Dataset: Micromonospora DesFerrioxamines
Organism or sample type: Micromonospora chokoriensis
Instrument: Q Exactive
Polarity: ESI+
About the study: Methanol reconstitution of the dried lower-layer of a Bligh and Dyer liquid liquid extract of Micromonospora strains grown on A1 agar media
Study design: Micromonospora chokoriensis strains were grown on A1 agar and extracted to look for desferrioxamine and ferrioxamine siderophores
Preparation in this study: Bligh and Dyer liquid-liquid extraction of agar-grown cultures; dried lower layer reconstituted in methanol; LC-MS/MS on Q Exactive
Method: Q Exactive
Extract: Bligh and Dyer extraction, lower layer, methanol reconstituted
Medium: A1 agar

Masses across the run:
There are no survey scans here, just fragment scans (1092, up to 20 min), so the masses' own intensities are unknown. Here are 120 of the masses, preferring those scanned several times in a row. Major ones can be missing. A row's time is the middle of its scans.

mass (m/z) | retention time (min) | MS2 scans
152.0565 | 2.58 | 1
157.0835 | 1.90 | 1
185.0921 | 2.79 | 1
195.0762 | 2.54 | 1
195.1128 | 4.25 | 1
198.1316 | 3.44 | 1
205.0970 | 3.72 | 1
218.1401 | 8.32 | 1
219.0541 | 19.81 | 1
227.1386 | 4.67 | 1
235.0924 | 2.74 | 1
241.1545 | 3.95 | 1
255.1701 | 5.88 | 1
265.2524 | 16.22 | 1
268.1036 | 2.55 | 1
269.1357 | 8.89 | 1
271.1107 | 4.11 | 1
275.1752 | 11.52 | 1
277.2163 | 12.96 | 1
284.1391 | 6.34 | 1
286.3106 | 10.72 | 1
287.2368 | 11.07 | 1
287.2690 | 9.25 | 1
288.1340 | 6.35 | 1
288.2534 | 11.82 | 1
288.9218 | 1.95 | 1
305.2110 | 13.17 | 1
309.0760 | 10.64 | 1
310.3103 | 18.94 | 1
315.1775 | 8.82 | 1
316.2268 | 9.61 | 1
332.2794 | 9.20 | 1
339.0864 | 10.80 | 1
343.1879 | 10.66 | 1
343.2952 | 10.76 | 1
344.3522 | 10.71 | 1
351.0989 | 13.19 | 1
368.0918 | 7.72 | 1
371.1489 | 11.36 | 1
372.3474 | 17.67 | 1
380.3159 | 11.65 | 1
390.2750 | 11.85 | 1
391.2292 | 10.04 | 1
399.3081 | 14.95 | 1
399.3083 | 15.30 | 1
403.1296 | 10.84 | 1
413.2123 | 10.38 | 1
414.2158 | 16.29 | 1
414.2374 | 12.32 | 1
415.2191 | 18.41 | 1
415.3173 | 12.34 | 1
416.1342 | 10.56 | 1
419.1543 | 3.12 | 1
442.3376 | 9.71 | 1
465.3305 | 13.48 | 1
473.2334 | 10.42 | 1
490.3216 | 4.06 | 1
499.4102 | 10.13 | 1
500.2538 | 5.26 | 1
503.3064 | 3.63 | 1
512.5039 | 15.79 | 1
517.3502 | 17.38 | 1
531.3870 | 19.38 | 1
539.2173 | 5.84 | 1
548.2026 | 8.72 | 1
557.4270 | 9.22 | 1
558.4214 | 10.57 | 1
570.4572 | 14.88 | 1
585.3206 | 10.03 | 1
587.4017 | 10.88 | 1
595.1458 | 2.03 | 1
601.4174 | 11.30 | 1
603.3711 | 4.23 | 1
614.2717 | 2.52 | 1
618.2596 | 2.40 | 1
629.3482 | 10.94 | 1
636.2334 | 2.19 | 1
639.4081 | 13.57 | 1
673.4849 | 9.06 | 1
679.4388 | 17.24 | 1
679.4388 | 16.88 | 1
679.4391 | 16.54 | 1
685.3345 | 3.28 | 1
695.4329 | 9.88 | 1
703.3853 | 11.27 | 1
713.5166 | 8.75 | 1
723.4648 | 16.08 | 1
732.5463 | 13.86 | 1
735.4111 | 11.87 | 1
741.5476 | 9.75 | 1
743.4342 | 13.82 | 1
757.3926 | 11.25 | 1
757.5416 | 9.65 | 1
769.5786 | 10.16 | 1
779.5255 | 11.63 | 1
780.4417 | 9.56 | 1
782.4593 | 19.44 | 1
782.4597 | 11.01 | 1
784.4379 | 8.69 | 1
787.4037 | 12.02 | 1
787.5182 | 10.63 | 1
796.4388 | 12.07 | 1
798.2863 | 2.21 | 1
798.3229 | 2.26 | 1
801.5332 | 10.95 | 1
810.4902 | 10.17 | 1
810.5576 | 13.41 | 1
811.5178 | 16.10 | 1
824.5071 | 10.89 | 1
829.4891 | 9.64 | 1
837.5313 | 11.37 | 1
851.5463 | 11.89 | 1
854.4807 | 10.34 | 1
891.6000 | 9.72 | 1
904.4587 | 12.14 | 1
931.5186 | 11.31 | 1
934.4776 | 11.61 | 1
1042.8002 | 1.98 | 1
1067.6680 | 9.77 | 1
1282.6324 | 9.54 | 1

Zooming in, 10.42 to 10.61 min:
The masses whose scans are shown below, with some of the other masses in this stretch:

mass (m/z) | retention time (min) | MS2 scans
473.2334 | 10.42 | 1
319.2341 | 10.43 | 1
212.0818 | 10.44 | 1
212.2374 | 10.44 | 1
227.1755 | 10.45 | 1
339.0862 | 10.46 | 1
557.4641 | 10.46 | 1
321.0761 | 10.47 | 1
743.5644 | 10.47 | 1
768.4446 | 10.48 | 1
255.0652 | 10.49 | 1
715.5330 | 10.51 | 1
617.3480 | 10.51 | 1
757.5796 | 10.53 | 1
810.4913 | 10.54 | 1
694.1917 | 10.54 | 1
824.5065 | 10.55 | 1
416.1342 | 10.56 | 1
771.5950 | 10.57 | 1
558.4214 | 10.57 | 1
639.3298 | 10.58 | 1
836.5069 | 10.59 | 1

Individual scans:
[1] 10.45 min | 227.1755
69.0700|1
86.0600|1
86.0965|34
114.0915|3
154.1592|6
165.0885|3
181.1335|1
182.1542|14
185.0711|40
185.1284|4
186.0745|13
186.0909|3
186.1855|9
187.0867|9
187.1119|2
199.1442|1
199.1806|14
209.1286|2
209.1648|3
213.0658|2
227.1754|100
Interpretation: Likely formula C12H22N2O2 ([M+H]+, ion C12H23N2O2+). (p = 0.87). Likely class: Carboxylic acids and derivatives.
Peak assignments:
- 86.0965: C5H12N+ (loss of C7H11NO2)
- 114.0915: C6H12NO+ (loss of C6H11NO)
- 154.1592: C10H20N+ (loss of C2H3NO2)
- 182.1542: C11H20NO+ (loss of CH3NO)
- 185.1284: C9H17N2O2+ (loss of C3H6)
- 199.1806: C11H23N2O+ (loss of CO)
- 209.1648: C12H21N2O+ (loss of H2O)
- 227.1754: C12H23N2O2+ precursor
Chance of each structure for C12H22N2O2 [M+H]+:
- Cyclo(L-leucyl-leucyl), CC(C)CC1NC(=O)C(CC(C)C)NC1=O, p=0.14
- cyclo(L-isoleucyl-isoleucyl), CCC(C)C1NC(=O)C(C(C)CC)NC1=O, p=0.06
- Cyclo-(Leu-Ile), CCC(C)C1N=C(O)C(CC(C)C)N=C1O, p=0.06
- 3,3,6,6-tetraethylpiperazine-2,5-dione, CCC1(CC)NC(=O)C(CC)(CC)NC1=O, p=0.03
- none of these, p=0.71

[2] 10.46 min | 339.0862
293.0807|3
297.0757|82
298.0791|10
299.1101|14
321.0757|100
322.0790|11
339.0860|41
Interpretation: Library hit: Rabelomycin; C19H14O6; [M+H]+; CC1(O)CC(=O)c2c(cc(O)c3c2C(=O)c2cccc(O)c2C3=O)C1. Class: Angucyclines.
Peak assignments:
- 293.0807: C18H13O4+ (loss of CH2O2)
- 297.0757: C17H13O5+ (loss of C2H2O)
- 321.0757: C19H13O5+ (loss of H2O)
- 339.0860: C19H15O6+ precursor

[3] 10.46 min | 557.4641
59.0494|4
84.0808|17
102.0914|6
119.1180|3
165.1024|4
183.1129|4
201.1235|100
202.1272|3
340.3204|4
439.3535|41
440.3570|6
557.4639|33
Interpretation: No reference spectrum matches. Candidate ion formulas, none certain: C30H61N4O5+ 0.15. Low-mass fragments fit 102.0914 C5H12NO+, 84.0808 C5H10N+. Commonly read as 84.0808 (lysine or pipecolate immonium), though other structures fit.

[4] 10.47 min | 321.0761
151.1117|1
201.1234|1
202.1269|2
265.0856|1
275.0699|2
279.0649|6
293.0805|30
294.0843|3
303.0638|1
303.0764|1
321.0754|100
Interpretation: Appears at about the same time as scan 2, and the two masses fit one molecule, C19H14O6, as [M+H]+ there and [M+H-H2O]+ here. The ion is then C19H13O5+.
Peak assignments:
- 265.0856: C17H13O3+ (loss of C2O2)
- 275.0699: C18H11O3+ (loss of CH2O2)
- 279.0649: C17H11O4+ (loss of C2H2O)
- 293.0805: C18H13O4+ (loss of CO)
- 321.0754: C19H13O5+ precursor

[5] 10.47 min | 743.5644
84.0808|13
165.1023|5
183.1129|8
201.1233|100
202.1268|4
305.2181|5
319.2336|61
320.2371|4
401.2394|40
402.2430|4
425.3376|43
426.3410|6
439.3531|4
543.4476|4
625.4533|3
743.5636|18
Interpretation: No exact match. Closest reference: a known compound, CCCCCCCCCCCCCC(=O)N(O)CCCCCNC(=O)CCC(=O)N(O)CCCCCNC(=O)CCC(=O)N(O)CCCCCN ([M+H]+ 729.5484), shifted by +14.0157 (+CH2). So [M+H]+ of C38H74N6O8. Likely change: one more CH2 (methylated form or homolog). The scaffold is a hypothesis.
Peak assignments:
- 165.1023: C9H13N2O+
- 183.1129: C9H15N2O2+
- 201.1233: C9H17N2O3+
- 401.2394: C18H33N4O6+
- 425.3376: C24H45N2O4+
- 625.4533: C33H61N4O7+ (loss of C5H14N2O)
- 743.5636: C38H75N6O8+ precursor

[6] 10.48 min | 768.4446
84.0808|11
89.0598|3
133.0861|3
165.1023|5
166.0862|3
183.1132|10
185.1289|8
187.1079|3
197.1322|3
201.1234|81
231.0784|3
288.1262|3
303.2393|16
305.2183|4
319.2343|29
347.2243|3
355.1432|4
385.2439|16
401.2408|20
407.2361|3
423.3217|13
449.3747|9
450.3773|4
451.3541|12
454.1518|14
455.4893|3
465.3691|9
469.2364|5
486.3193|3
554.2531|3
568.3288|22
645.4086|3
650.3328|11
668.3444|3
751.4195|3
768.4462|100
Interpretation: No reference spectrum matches. No formula scored well. Low-mass fragments fit 165.1023 C9H13N2O+, 84.0808 C5H10N+.

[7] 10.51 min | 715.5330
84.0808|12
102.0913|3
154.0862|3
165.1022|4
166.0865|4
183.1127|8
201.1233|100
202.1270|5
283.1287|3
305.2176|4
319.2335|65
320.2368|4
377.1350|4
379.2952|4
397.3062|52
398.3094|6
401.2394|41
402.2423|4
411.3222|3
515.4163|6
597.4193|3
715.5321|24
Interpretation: Tentatively CCCCCCCCCCCCC(=O)N(O)CCCCCNC(=O)CCC(=O)N(O)CCCCCNC(=O)CCC(=O)N(O)CCCCCN or a related isomer (C36H70N6O8, [M+H]+). (p = 0.52). Likely class: Fatty Acyls.
Peak assignments:
- 84.0808: C5H10N+
- 183.1127: C9H15N2O2+
- 201.1233: C9H17N2O3+
- 305.2176: C13H29N4O4+
- 319.2335: C14H31N4O4+
- 397.3062: C22H41N2O4+
- 401.2394: C18H33N4O6+
- 515.4163: C27H55N4O5+
- 715.5321: C36H71N6O8+ precursor
Chance of each structure for C36H70N6O8 [M+H]+:
- CCCCCCCCCCCCC(=O)N(O)CCCCCNC(=O)CCC(=O)N(O)CCCCCNC(=O)CCC(=O)N(O)CCCCCN, p=0.31
- CC(C)CCCCCCCCCC(=O)N(O)CCCCCNC(=O)CCC(=O)N(O)CCCCCNC(=O)CCC(=O)N(O)CCCCCN, p=0.29
- none of these, p=0.40

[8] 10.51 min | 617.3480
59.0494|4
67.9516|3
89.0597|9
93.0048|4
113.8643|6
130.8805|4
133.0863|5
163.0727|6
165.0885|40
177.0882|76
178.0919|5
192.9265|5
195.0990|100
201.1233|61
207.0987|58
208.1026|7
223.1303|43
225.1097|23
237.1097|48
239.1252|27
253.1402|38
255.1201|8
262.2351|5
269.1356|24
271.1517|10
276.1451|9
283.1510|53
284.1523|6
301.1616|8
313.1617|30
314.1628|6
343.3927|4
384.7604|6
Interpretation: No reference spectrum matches. No formula scored well. Low-mass fragments fit 133.0863 C6H13O3+, 89.0597 C4H9O2+.

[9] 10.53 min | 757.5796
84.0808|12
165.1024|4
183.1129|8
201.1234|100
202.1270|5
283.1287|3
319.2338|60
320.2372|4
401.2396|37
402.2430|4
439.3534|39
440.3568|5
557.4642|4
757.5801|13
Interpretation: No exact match. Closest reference: a known compound, CCCCCCCCCCCCCC(=O)N(O)CCCCCNC(=O)CCC(=O)N(O)CCCCCNC(=O)CCC(=O)N(O)CCCCCN ([M+H]+ 729.5484), shifted by +28.0313 (+C2H4). Formula C39H76N6O8, [M+H]+. Most simply C2H4 more (chain two carbons longer, or two methyls), position undetermined. The link is tentative.
Peak assignments:
- 165.1024: C9H13N2O+
- 183.1129: C9H15N2O2+
- 201.1234: C9H17N2O3+
- 283.1287: C13H19N2O5+
- 401.2396: C18H33N4O6+
- 439.3534: C25H47N2O4+
- 757.5801: C39H77N6O8+ precursor

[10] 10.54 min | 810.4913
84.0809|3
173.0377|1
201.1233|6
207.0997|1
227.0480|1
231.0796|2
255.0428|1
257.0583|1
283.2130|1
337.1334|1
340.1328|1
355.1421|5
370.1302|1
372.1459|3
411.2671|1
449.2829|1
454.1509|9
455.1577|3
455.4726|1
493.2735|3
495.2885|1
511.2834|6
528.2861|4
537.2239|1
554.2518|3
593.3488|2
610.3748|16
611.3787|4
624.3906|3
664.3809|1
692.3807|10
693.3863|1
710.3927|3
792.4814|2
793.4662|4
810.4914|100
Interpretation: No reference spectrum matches. No formula scored well. Neutral losses: NH3 to 793.4662, H2O to 792.4814. Low-mass fragments fit 84.0809 C5H10N+. Commonly read as 84.0809 (lysine or pipecolate immonium), though other structures fit.

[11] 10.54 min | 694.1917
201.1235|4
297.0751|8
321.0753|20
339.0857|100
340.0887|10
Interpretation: Best ion formula, uncertain: C38H32NO12+. This ion alone may not settle the call. (p = 0.65).
Peak assignments:
- 297.0751: C17H13O5+
- 321.0753: C19H13O5+
- 339.0857: C19H15O6+

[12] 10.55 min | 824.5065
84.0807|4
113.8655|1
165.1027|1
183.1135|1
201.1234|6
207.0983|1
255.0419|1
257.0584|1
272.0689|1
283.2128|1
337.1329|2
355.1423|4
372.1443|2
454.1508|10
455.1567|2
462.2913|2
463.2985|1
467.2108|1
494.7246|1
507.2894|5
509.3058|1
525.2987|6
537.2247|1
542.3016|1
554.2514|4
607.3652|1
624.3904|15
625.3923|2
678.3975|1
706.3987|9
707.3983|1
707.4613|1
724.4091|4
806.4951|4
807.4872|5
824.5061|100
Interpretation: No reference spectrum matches. No formula scored well. Neutral losses: H2O to 806.4951. Low-mass fragments fit 165.1027 C9H13N2O+, 84.0807 C5H10N+. Commonly read as 84.0807 (lysine or pipecolate immonium), though other structures fit.

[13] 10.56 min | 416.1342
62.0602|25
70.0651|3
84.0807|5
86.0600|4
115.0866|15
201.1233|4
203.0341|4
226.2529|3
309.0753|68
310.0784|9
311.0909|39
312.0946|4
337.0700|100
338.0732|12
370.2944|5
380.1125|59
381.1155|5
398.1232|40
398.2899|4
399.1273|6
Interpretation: Likely formula C21H21NO8 ([M+H]+, ion C21H22NO8+). (p = 0.72).
Peak assignments:
- 62.0602: C2H8NO+
- 84.0807: C5H10N+
- 86.0600: C4H8NO+
- 309.0753: C18H13O5+ (loss of C3H9NO3)
- 311.0909: C18H15O5+ (loss of C3H7NO3)
- 337.0700: C19H13O6+
- 380.1125: C21H18NO6+ (loss of 2 H2O)
- 398.1232: C21H20NO7+ (loss of H2O)
Chance of each structure for C21H21NO8 [M+H]+:
- Fridamycin G, CC(O)(CC(=O)NCCO)Cc1cc(O)c2c(c1O)C(=O)c1cccc(O)c1C2=O, p=0.39
- CN(C)CCc1cc2c(cc1C(O)=C(O)c1ccc3c(c1C(=O)O)OCO3)OCO2, p=0.05
- none of these, p=0.56

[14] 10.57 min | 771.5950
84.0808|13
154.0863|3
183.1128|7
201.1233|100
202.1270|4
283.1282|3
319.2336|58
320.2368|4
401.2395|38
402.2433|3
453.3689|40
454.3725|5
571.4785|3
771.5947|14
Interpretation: Level 3: related to the [M+H]+ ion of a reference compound, CCCCCCCCCCCCCC(=O)N(O)CCCCCNC(=O)CCC(=O)N(O)CCCCCNC(=O)CCC(=O)N(O)CCCCCN, with +C3H6 (+42.0470 Da). Formula C40H78N6O8, [M+H]+. Most simply C3H6 more (longer chain), position undetermined. The scaffold is a hypothesis.
Peak assignments:
- 183.1128: C9H15N2O2+
- 201.1233: C9H17N2O3+
- 283.1282: C13H19N2O5+
- 401.2395: C18H33N4O6+
- 453.3689: C26H49N2O4+
- 771.5947: C40H79N6O8+ precursor

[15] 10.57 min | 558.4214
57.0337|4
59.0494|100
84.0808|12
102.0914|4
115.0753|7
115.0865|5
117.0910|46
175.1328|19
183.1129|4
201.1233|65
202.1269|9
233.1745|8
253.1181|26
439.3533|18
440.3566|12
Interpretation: [M+NH4]+ of C27H56O10, probably PPG (9), CC(O)COC(C)COC(C)COC(C)COC(C)COC(C)COC(C)COC(C)COC(C)CO. (p = 0.82). Likely class: Organooxygen compounds.
Peak assignments:
- 59.0494: C3H7O+
- 115.0753: C6H11O2+
- 117.0910: C6H13O2+
- 175.1328: C9H19O3+
- 233.1745: C12H25O4+
Chance of each structure for C27H56O10 [M+NH4]+:
- PPG (9), CC(O)COC(C)COC(C)COC(C)COC(C)COC(C)COC(C)COC(C)COC(C)CO, p=0.82
- none of these, p=0.18

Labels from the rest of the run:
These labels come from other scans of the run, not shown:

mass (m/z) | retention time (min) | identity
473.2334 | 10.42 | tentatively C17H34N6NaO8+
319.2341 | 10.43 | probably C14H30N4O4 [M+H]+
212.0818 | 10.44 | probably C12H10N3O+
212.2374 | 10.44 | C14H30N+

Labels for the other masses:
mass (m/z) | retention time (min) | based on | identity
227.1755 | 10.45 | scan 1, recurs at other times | probably C12H22N2O2 [M+H]+ (perhaps background, or a peak's tail)
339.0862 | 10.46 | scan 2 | putatively Rabelomycin, C19H14O6 [M+H]+
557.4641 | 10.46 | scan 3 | no label
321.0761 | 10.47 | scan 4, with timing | probably [M+H-H2O]+ of the molecule that gives 339.0862 (putatively Rabelomycin)
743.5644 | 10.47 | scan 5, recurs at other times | probably C38H74N6O8 [M+H]+ (perhaps background, or a peak's tail)
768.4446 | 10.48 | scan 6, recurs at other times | no label (perhaps background, or a peak's tail)
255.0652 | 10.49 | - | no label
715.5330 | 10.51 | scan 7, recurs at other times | tentatively CCCCCCCCCCCCC(=O)N(O)CCCCCNC(=O)CCC(=O)N(O)CCCCCNC(=O)CCC(=O)N(O)CCCCCN or an isomer, C36H70N6O8 [M+H]+ (perhaps background, or a peak's tail)
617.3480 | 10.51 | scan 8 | no label
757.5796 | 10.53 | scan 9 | probably C39H76N6O8 [M+H]+
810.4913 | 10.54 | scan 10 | no label
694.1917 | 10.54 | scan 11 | tentatively C38H32NO12+
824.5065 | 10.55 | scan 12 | no label
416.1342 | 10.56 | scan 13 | probably C21H21NO8 [M+H]+
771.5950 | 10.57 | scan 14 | probably C40H78N6O8 [M+H]+
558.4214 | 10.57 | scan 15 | likely PPG (9), C27H56O10 [M+NH4]+, usually a lab contaminant
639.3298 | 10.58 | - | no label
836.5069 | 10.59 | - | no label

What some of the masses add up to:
- At 10.46 min, 2 masses probably come from one molecule, putatively Rabelomycin (C19H14O6): 339.0862 [M+H]+ and 321.0761 [M+H-H2O]+.